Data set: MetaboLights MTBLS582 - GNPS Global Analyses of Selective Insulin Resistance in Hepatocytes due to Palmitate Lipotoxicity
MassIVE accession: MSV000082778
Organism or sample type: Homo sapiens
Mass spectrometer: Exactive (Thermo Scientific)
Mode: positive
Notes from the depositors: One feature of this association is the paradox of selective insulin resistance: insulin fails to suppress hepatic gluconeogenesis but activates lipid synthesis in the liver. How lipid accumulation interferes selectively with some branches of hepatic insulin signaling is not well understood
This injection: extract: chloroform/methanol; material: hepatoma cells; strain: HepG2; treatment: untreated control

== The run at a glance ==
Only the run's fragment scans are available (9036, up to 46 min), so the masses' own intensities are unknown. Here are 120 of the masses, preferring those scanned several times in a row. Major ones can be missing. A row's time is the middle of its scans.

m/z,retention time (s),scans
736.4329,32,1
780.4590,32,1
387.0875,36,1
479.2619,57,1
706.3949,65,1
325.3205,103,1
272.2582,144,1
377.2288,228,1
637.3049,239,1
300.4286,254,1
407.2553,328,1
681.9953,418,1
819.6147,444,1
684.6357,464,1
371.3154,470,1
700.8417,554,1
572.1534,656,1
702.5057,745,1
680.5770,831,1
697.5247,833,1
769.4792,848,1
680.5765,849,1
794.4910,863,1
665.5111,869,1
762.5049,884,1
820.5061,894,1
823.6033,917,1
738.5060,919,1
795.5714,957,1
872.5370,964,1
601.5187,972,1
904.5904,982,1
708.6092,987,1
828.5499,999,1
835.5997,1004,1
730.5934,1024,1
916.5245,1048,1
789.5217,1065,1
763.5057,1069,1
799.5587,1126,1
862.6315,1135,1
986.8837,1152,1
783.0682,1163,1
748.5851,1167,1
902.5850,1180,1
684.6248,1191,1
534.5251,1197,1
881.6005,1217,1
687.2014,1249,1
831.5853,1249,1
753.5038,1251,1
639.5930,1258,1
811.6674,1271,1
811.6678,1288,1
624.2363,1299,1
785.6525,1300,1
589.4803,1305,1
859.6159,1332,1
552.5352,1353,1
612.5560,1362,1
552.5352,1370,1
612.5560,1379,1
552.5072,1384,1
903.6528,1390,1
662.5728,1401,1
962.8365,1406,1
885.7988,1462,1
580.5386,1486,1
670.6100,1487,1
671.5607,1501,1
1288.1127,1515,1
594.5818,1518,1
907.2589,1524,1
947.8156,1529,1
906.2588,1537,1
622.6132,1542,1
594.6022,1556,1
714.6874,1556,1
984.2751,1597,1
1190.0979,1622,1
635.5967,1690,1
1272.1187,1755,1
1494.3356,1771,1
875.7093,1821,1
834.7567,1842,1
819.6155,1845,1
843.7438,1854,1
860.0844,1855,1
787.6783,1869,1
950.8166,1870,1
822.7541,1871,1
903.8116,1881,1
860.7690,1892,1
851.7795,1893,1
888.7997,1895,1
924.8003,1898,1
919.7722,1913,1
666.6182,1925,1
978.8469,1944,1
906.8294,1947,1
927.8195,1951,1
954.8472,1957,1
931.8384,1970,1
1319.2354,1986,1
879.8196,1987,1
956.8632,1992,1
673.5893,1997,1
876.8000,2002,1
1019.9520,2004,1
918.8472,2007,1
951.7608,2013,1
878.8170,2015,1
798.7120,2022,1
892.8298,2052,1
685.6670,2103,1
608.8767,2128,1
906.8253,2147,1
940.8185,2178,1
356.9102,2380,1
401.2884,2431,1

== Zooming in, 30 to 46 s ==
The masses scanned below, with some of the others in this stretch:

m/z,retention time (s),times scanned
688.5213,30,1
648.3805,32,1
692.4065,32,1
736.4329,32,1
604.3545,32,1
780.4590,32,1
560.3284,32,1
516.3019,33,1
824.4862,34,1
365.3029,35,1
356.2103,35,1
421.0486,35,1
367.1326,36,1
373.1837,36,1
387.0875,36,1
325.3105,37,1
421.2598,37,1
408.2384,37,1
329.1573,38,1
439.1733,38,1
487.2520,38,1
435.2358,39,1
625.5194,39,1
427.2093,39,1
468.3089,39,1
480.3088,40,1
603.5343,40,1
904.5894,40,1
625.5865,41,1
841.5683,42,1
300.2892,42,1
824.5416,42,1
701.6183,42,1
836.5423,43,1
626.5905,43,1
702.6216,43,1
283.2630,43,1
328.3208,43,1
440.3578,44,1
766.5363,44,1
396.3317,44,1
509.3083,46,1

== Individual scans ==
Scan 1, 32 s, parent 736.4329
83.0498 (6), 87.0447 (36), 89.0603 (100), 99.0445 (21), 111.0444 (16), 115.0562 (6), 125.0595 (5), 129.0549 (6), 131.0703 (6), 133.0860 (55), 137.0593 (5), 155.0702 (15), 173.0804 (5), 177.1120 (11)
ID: Likely formula C32H62O17 ([M+NH4]+, ion C32H66NO17+).
Chance of each structure for C32H62O17 [M+NH4]+: OCCOCCOCCOCCOCCOCCOCCOC1COC2C(OCCOCCOCCOCCOCCOCCO)COC12 (in silico), p=12% | something else, p=88%
Fragment ions: 83.0498 C5H7O+ | 87.0447 C4H7O2+ | 89.0603 C4H9O2+ | 99.0445 C5H7O2+ | 111.0444 C6H7O2+ | 125.0595 C7H9O2+ | 129.0549 C6H9O3+ | 131.0703 C6H11O3+ | 133.0860 C6H13O3+ | 137.0593 C8H9O2+ | 155.0702 C8H11O3+ | 177.1120 C8H17O4+

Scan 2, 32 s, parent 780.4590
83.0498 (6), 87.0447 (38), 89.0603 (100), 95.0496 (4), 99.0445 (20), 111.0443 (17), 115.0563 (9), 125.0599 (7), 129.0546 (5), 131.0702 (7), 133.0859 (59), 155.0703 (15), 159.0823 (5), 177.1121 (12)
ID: Fragments with one fitting formula: 155.0703 C8H11O3+, 133.0859 C6H13O3+, 125.0599 C7H9O2+, 111.0443 C6H7O2+, 99.0445 C5H7O2+, 89.0603 C4H9O2+, 87.0447 C4H7O2+, 83.0498 C5H7O+. Often a marker: 133.0859 (polyethylene glycol unit), 89.0603 (polyethylene glycol unit); isomers are possible. No formula scored well. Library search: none.

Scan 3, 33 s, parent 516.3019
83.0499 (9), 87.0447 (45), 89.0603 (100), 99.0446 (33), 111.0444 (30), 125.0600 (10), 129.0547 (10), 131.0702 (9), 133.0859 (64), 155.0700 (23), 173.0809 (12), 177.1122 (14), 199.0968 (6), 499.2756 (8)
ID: Ion formula probably C22H46NO12+.
Chance of each structure for C22H42O12 [M+NH4]+: OCCOCCOCCOCCOC1COC2C(OCCOCCOCCOCCO)COC12, p=28% | O=C(CCCCC(=O)OCCOCCOCCOCCO)OCCOCCOCCOCCO, p=6% | OCCOCCOCCOCCOCCOC1COC2C(OCCOCCOCCO)COC12 (in silico), p=3% | something else, p=63%
Fragment ions: 83.0499 C5H7O+ | 87.0447 C4H7O2+ | 89.0603 C4H9O2+ | 99.0446 C5H7O2+ | 111.0444 C6H7O2+ | 125.0600 C7H9O2+ | 129.0547 C6H9O3+ | 131.0702 C6H11O3+ | 133.0859 C6H13O3+ | 155.0700 C8H11O3+ | 173.0809 C8H13O4+ | 177.1122 C8H17O4+ | 199.0968 C10H15O4+ | 499.2756 C22H43O12+ (loss of NH3)

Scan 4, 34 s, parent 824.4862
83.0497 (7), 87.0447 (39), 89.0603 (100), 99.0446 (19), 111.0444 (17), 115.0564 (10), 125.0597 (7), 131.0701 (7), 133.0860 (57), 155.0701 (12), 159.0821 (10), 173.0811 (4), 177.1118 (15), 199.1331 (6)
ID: Ion formula probably C36H74NO19+.
Chance of each structure for C36H70O19 [M+NH4]+: OCCOCCOCCOCCOCCOCCOCCOCCOC1COC2C(OCCOCCOCCOCCOCCOCCOCCO)COC12 (in silico), p=9% | OCCOCCOCCOCCOCCOCCOCCOCCOCCOC1COC2C(OCCOCCOCCOCCOCCOCCO)COC12 (in silico), p=3% | something else, p=88%
Fragment ions: 83.0497 C5H7O+ | 87.0447 C4H7O2+ | 89.0603 C4H9O2+ | 99.0446 C5H7O2+ | 111.0444 C6H7O2+ | 125.0597 C7H9O2+ | 131.0701 C6H11O3+ | 133.0860 C6H13O3+ | 155.0701 C8H11O3+ | 177.1118 C8H17O4+ | 199.1331 C11H19O3+

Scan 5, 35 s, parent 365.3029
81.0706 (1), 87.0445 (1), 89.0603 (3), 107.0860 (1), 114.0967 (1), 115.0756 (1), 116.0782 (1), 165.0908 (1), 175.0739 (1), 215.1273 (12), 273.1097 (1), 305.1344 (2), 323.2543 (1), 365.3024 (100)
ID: Fragments with one fitting formula: 115.0756 C6H11O2+, 89.0603 C4H9O2+, 81.0706 C6H9+. Often a marker: 89.0603 (polyethylene glycol unit); isomers are possible. No formula scored well. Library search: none.

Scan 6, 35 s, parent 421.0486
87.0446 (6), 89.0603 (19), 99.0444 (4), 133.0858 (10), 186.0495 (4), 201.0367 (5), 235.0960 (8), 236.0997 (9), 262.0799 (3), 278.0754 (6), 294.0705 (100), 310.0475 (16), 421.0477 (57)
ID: Fragments with one fitting formula: 89.0603 C4H9O2+, 87.0446 C4H7O2+. Often a marker: 89.0603 (polyethylene glycol unit); isomers are possible. No formula scored well. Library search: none.

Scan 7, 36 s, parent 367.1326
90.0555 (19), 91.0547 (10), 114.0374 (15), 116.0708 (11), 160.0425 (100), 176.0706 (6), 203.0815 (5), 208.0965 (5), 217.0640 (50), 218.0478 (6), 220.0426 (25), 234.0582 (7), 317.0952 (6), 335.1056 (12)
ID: Likely COC(=O)C(NC(=O)Cc1ccccc1)C1NC(C(=O)O)C(C)(C)S1 (C17H22N2O5S, [M+H]+).
Chance of each structure for C17H22N2O5S [M+H]+: COC(=O)C(NC(=O)Cc1ccccc1)C1NC(C(=O)O)C(C)(C)S1, p=72% | something else, p=28%
Fragment ions: 90.0555 C3H8NO2+ | 91.0547 C7H7+ benzyl/tropylium | 114.0374 C5H8NS+ | 116.0708 C5H10NO2+ | 160.0425 C6H10NO2S+ | 176.0706 C10H10NO2+ | 203.0815 C11H11N2O2+ | 217.0640 C8H13N2O3S+ | 220.0426 C11H10NO2S+

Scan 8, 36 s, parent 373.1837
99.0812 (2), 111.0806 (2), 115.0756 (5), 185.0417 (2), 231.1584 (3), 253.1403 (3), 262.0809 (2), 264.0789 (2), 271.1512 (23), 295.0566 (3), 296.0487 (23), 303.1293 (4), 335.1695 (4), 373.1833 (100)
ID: Fragments with one fitting formula: 115.0756 C6H11O2+, 111.0806 C7H11O+, 99.0812 C6H11O+. No formula scored well. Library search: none.

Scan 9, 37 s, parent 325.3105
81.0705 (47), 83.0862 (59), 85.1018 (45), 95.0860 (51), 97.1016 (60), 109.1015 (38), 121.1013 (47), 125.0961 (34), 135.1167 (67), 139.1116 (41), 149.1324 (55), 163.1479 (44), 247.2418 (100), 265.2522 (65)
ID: Composition C21H41O2+; not identified further. Likely class: Fatty Acyls.
Fragment ions: 81.0705 C6H9+ | 83.0862 C6H11+ | 85.1018 C6H13+ | 95.0860 C7H11+ | 97.1016 C7H13+ | 109.1015 C8H13+ | 121.1013 C9H13+ | 125.0961 C8H13O+ | 135.1167 C10H15+ | 139.1116 C9H15O+ | 149.1324 C11H17+ | 163.1479 C12H19+

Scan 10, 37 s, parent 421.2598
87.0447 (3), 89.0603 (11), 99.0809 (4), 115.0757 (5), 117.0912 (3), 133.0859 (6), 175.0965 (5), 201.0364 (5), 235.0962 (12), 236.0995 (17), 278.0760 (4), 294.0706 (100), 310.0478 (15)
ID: Fragments with one fitting formula: 115.0757 C6H11O2+, 89.0603 C4H9O2+. No formula scored well. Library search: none.

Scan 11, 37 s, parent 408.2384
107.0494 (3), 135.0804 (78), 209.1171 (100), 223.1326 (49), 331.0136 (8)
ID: Tentatively COCC(O)COc1ccc(C(C)(C)c2ccc(OCC(O)CO)cc2)cc1 (C22H30O6, [M+NH4]+).
Chance of each structure for C22H30O6 [M+NH4]+: COCC(O)COc1ccc(C(C)(C)c2ccc(OCC(O)CO)cc2)cc1, p=61% | COC(CO)COc1ccc(C(C)(C)c2ccc(OCC(O)CO)cc2)cc1, p=5% | something else, p=34%
Fragment ions: 135.0804 C9H11O+ | 209.1171 C12H17O3+

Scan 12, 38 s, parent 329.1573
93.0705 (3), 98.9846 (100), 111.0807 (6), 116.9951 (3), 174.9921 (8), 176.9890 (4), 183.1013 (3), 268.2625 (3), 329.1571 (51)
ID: Fragments with one fitting formula: 111.0807 C7H11O+. Tentative formulas, best first: C14H26NaO7+, score 0.19. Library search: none.

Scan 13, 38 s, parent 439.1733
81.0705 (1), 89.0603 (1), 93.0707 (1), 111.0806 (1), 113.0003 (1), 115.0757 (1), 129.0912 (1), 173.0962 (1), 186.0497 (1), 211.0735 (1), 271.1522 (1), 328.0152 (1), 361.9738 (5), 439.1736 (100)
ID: Fragments with one fitting formula: 129.0912 C7H13O2+, 115.0757 C6H11O2+, 111.0806 C7H11O+, 93.0707 C7H9+, 89.0603 C4H9O2+, 81.0705 C6H9+. Often a marker: 89.0603 (polyethylene glycol unit); isomers are possible. No formula scored well. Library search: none.

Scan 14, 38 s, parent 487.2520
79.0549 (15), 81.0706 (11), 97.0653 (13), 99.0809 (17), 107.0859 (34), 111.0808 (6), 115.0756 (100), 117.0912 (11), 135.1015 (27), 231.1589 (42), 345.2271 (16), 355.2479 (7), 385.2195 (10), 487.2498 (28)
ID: Fragments with one fitting formula: 135.1015 C6H15O3+, 117.0912 C6H13O2+, 115.0756 C6H11O2+, 111.0808 C7H11O+, 107.0859 C8H11+, 99.0809 C6H11O+, 97.0653 C6H9O+, 81.0706 C6H9+, 79.0549 C6H7+. No formula scored well. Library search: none.

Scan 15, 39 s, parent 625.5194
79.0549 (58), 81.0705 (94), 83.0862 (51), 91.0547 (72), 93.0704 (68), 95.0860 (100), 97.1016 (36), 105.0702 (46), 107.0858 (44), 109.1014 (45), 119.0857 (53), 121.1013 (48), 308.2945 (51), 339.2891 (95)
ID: Likely formula C41H70O5 ([M+H-H2O]+, ion C41H69O4+). Likely class: Glycerolipids.
Fragment ions: 79.0549 C6H7+ | 81.0705 C6H9+ | 83.0862 C6H11+ | 91.0547 C7H7+ | 93.0704 C7H9+ | 95.0860 C7H11+ | 97.1016 C7H13+ | 105.0702 C8H9+ | 107.0858 C8H11+ | 109.1014 C8H13+ | 119.0857 C9H11+ | 121.1013 C9H13+

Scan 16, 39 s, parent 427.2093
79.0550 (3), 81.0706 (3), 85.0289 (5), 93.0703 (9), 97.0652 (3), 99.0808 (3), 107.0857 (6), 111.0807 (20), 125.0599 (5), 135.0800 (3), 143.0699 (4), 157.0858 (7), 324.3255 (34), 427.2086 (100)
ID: Likely formula C23H32O6 ([M+Na]+, ion C23H32NaO6+). Likely class: Benzene and substituted derivatives. Another ion of the same compound would help confirm this.
Fragment ions: 79.0550 C6H7+ | 81.0706 C6H9+ | 85.0289 C4H5O2+ | 93.0703 C7H9+ | 97.0652 C6H9O+ | 99.0808 C6H11O+ | 107.0857 C8H11+ | 111.0807 C7H11O+ | 125.0599 C7H9O2+ | 135.0800 C9H11O+ | 143.0699 C7H11O3+ | 157.0858 C8H13O3+ | 427.2086 C23H32NaO6+ precursor

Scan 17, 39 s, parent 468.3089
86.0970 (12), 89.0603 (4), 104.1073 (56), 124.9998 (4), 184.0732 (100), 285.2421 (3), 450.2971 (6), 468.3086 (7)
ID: Lipid: LPC 14:0 (C22H46NO7P, [M+H]+).
Fragment ions: 86.0970 C5H12N+ | 104.1073 C5H14NO+ | 124.9998 C2H6O4P+ | 184.0732 C5H15NO4P+ | 468.3086 C22H47NO7P+ precursor

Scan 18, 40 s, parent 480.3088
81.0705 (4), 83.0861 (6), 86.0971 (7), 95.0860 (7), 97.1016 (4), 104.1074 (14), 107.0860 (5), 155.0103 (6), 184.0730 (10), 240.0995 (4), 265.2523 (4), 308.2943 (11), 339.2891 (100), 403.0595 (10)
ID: Composition C23H47NO7P+; not identified further.

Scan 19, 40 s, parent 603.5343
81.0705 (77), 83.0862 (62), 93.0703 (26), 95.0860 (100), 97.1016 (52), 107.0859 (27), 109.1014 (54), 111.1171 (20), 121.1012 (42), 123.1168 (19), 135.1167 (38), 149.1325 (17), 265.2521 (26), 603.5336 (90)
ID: Likely formula C39H72O5 ([M+H-H2O]+, ion C39H71O4+).
Fragment ions: 81.0705 C6H9+ | 83.0862 C6H11+ | 93.0703 C7H9+ | 95.0860 C7H11+ | 97.1016 C7H13+ | 107.0859 C8H11+ | 109.1014 C8H13+ | 111.1171 C8H15+ | 121.1012 C9H13+ | 123.1168 C9H15+ | 135.1167 C10H15+ | 149.1325 C11H17+ | 603.5336 C39H71O4+ precursor

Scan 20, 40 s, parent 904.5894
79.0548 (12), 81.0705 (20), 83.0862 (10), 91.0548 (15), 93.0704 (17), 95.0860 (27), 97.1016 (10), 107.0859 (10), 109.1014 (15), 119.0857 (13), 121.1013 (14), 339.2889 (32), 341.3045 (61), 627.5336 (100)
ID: PI 38:4, C47H83O13P, [M+NH4]+; phosphatidylinositol by its class-specific fragments.
Fragment ions: 79.0548 C6H7+ | 81.0705 C6H9+ | 83.0862 C6H11+ | 91.0548 C7H7+ | 93.0704 C7H9+ | 95.0860 C7H11+ | 97.1016 C7H13+ | 107.0859 C8H11+ | 109.1014 C8H13+ | 119.0857 C9H11+ | 121.1013 C9H13+

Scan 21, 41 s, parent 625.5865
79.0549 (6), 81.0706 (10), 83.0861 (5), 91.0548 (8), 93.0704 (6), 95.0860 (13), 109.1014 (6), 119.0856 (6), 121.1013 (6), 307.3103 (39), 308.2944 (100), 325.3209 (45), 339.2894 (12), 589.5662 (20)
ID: Composition C38H77N2O4+; not identified further.

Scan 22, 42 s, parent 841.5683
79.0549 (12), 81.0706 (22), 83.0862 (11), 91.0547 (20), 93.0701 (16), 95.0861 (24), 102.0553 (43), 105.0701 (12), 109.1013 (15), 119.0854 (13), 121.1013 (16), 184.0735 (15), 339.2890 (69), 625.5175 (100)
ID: Ion formula probably C45H82N2O10P+. Another ion of the same compound would help confirm this.
Fragment ions: 79.0549 C6H7+ | 81.0706 C6H9+ | 83.0862 C6H11+ | 91.0547 C7H7+ | 93.0701 C7H9+ | 95.0861 C7H11+ | 102.0553 C4H8NO2+ | 105.0701 C8H9+ | 109.1013 C8H13+ | 119.0854 C9H11+ | 121.1013 C9H13+ | 184.0735 C5H15NO4P+

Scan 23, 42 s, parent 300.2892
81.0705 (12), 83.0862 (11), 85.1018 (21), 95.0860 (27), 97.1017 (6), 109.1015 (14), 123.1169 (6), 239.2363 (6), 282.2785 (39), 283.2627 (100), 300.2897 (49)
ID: Composition C18H38NO2+; not identified further.

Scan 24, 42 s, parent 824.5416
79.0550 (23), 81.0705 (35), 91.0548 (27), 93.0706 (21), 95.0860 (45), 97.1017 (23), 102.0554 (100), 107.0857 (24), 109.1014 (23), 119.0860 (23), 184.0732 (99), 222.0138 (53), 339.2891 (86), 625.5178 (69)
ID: Likely formula C45H78NO10P ([M+H]+, ion C45H79NO10P+).
Chance of each structure for C45H78NO10P [M+H]+: CCCCCC=CCC=CCC=CCC=CCCCC(=O)OCC(COP(=O)(O)OCCNCC(=O)O)OC(=O)CCCCCCCC=CCCCCCCCC, p=12% | CCCCCC=CCC=CCC=CCC=CCCCC(=O)OC(COC(=O)CCCCCCCC=CCCCCCCCC)COP(=O)(O)OCCNCC(=O)O (in silico), p=9% | something else, p=79%
Fragment ions: 79.0550 C6H7+ | 81.0705 C6H9+ | 91.0548 C7H7+ | 93.0706 C7H9+ | 95.0860 C7H11+ | 97.1017 C7H13+ | 102.0554 C4H8NO2+ | 107.0857 C8H11+ | 109.1014 C8H13+ | 119.0860 C9H11+ | 184.0732 C5H15NO4P+

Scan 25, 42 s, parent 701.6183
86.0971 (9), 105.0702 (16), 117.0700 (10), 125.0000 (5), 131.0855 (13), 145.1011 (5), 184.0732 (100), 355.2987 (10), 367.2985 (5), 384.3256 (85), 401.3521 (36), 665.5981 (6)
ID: Fragments with one fitting formula: 131.0855 C10H11+, 117.0700 C9H9+, 105.0702 C8H9+, 86.0971 C5H12N+. No formula scored well. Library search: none.

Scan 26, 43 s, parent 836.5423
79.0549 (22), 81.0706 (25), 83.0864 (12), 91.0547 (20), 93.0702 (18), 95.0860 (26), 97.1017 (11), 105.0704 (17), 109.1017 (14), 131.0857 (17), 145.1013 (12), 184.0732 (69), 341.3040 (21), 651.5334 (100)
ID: Fragments are those of a phosphatidylserine. Mass fits PS 40:6, C46H78NO10P, as [M+H]+.
Fragment ions: 79.0549 C6H7+ | 81.0706 C6H9+ | 83.0864 C6H11+ | 91.0547 C7H7+ | 93.0702 C7H9+ | 95.0860 C7H11+ | 97.1017 C7H13+ | 105.0704 C8H9+ | 109.1017 C8H13+ | 131.0857 C10H11+ | 145.1013 C11H13+

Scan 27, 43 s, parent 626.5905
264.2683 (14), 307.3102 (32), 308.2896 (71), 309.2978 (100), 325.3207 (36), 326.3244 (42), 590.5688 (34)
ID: Composition C38H77N2O4+; not identified further. What was isolated is the M+1 isotope of that ion.

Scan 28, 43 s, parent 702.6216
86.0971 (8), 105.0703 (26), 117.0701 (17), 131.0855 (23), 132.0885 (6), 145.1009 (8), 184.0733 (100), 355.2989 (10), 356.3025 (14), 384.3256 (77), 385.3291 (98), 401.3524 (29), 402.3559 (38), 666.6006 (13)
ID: Fragments with one fitting formula: 131.0855 C10H11+, 117.0701 C9H9+, 105.0703 C8H9+, 86.0971 C5H12N+. No formula scored well. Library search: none.

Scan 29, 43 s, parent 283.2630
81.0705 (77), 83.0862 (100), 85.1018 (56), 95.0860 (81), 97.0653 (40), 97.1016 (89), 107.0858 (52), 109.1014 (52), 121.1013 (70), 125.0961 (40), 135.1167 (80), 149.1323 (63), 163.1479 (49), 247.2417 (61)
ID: Composition C18H35O2+; not identified further.
Fragment ions: 81.0705 C6H9+ | 83.0862 C6H11+ | 85.1018 C6H13+ | 95.0860 C7H11+ | 97.0653 C6H9O+ | 97.1016 C7H13+ | 107.0858 C8H11+ | 109.1014 C8H13+ | 121.1013 C9H13+ | 125.0961 C8H13O+ | 135.1167 C10H15+ | 149.1323 C11H17+

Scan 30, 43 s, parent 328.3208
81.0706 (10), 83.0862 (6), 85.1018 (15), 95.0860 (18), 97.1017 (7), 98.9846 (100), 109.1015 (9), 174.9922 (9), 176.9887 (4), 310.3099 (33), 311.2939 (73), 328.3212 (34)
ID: Composition C20H42NO2+; not identified further.

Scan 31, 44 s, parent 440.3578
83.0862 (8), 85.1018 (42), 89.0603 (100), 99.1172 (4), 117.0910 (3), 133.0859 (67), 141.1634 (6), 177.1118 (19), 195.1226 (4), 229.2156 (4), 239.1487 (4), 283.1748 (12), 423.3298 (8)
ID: Likely formula C22H46O7 ([M+NH4]+, ion C22H50NO7+).
Chance of each structure for C22H46O7 [M+NH4]+: CCCCCCCCCCOCCOCCOCCOCCOCCOCCO, p=45% | CC(C)CCCCCCCOCCOCCOCCOCCOCCOCCO, p=6% | something else, p=49%
Fragment ions: 83.0862 C6H11+ | 85.1018 C6H13+ | 89.0603 C4H9O2+ | 133.0859 C6H13O3+ | 141.1634 C10H21+ | 177.1118 C8H17O4+

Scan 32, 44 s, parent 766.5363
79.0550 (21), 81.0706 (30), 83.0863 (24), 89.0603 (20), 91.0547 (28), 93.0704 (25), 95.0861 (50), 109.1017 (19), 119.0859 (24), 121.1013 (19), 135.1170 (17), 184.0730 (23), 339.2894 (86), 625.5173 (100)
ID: Composition C43H77NO8P+; not identified further.
Fragment ions: 79.0550 C6H7+ | 81.0706 C6H9+ | 83.0863 C6H11+ | 91.0547 C7H7+ | 93.0704 C7H9+ | 95.0861 C7H11+ | 109.1017 C8H13+ | 119.0859 C9H11+ | 121.1013 C9H13+ | 135.1170 C10H15+ | 184.0730 C5H15NO4P+

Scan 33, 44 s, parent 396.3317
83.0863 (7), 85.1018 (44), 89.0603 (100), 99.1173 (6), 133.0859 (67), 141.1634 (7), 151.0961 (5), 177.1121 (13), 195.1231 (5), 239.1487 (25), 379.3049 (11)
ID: Likely formula C20H42O6 ([M+NH4]+, ion C20H46NO6+).
Chance of each structure for C20H42O6 [M+NH4]+: 2-[2-[2-[2-(2-decoxyethoxy)ethoxy]ethoxy]ethoxy]ethanol, CCCCCCCCCCOCCOCCOCCOCCOCCO, p=52% | CCCCC(C)CCCCOCCOCCOCCOCCOCCO, p=6% | CCCCCCC(C)CCOCCOCCOCCOCCOCCO, p=5% | CC(C)CCCCCCCOCCOCCOCCOCCOCCO, p=4% | CCCCCC(C)CCCOCCOCCOCCOCCOCCO, p=4% | something else, p=29%
Fragment ions: 83.0863 C6H11+ | 85.1018 C6H13+ | 89.0603 C4H9O2+ | 99.1173 C7H15+ | 133.0859 C6H13O3+ | 141.1634 C10H21+ | 151.0961 C6H15O4+ | 177.1121 C8H17O4+ | 195.1231 C8H19O5+

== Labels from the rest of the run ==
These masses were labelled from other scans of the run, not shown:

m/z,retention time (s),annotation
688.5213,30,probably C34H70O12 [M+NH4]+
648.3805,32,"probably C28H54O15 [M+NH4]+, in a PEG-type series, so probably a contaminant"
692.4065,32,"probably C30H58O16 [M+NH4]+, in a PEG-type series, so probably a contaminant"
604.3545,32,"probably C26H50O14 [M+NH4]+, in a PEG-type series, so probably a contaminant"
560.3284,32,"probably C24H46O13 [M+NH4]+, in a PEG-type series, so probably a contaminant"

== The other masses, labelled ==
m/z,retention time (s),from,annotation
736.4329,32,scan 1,"probably C32H62O17 [M+NH4]+, in a PEG-type series, so probably a contaminant"
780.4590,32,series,"likely a PEG-type polymer or detergent, in a series with steps of C2H4O"
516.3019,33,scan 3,"tentatively C22H46NO12+, in a PEG-type series, so probably a contaminant"
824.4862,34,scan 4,"tentatively C36H74NO19+, in a PEG-type series, so probably a contaminant"
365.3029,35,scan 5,unknown
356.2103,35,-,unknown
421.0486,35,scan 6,unknown
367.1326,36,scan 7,"likely COC(=O)C(NC(=O)Cc1ccccc1)C1NC(C(=O)O)C(C)(C)S1, C17H22N2O5S [M+H]+"
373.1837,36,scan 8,unknown
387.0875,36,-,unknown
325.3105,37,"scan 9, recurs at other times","C21H41O2+ (perhaps background, or a peak's tail)"
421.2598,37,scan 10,unknown
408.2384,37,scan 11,"tentatively COCC(O)COc1ccc(C(C)(C)c2ccc(OCC(O)CO)cc2)cc1, C22H30O6 [M+NH4]+, usually a lab contaminant"
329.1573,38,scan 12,unknown
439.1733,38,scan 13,unknown
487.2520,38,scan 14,unknown
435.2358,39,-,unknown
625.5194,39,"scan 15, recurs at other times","probably C41H70O5 [M+H-H2O]+ (perhaps background, or a peak's tail)"
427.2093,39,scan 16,probably C23H32O6 [M+Na]+
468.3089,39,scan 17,"LPC 14:0, C22H46NO7P [M+H]+"
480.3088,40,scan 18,probably C23H47NO7P+
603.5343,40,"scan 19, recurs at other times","probably C39H72O5 [M+H-H2O]+ (perhaps background, or a peak's tail)"
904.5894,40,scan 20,"PI 38:4, C47H83O13P [M+NH4]+"
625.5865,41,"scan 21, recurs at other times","probably C38H77N2O4+ (perhaps background, or a peak's tail)"
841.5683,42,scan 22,tentatively C45H82N2O10P+
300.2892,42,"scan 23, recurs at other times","probably C18H38NO2+ (perhaps background, or a peak's tail)"
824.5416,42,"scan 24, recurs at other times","probably C45H78NO10P [M+H]+ (perhaps background, or a peak's tail)"
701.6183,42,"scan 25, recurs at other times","unknown (perhaps background, or a peak's tail)"
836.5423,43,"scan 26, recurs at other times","PS 40:6, C46H78NO10P [M+H]+ (perhaps background, or a peak's tail)"
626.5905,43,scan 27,perhaps an isotope peak of C38H77N2O4+
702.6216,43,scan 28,unknown
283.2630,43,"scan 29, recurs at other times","C18H35O2+ (perhaps background, or a peak's tail)"
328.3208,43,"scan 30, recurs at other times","probably C20H42NO2+ (perhaps background, or a peak's tail)"
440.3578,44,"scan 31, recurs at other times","probably C22H46O7 [M+NH4]+ (perhaps background, or a peak's tail)"
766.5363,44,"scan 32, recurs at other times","C43H77NO8P+ (perhaps background, or a peak's tail)"
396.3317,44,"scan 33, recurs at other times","probably C20H42O6 [M+NH4]+ (perhaps background, or a peak's tail)"
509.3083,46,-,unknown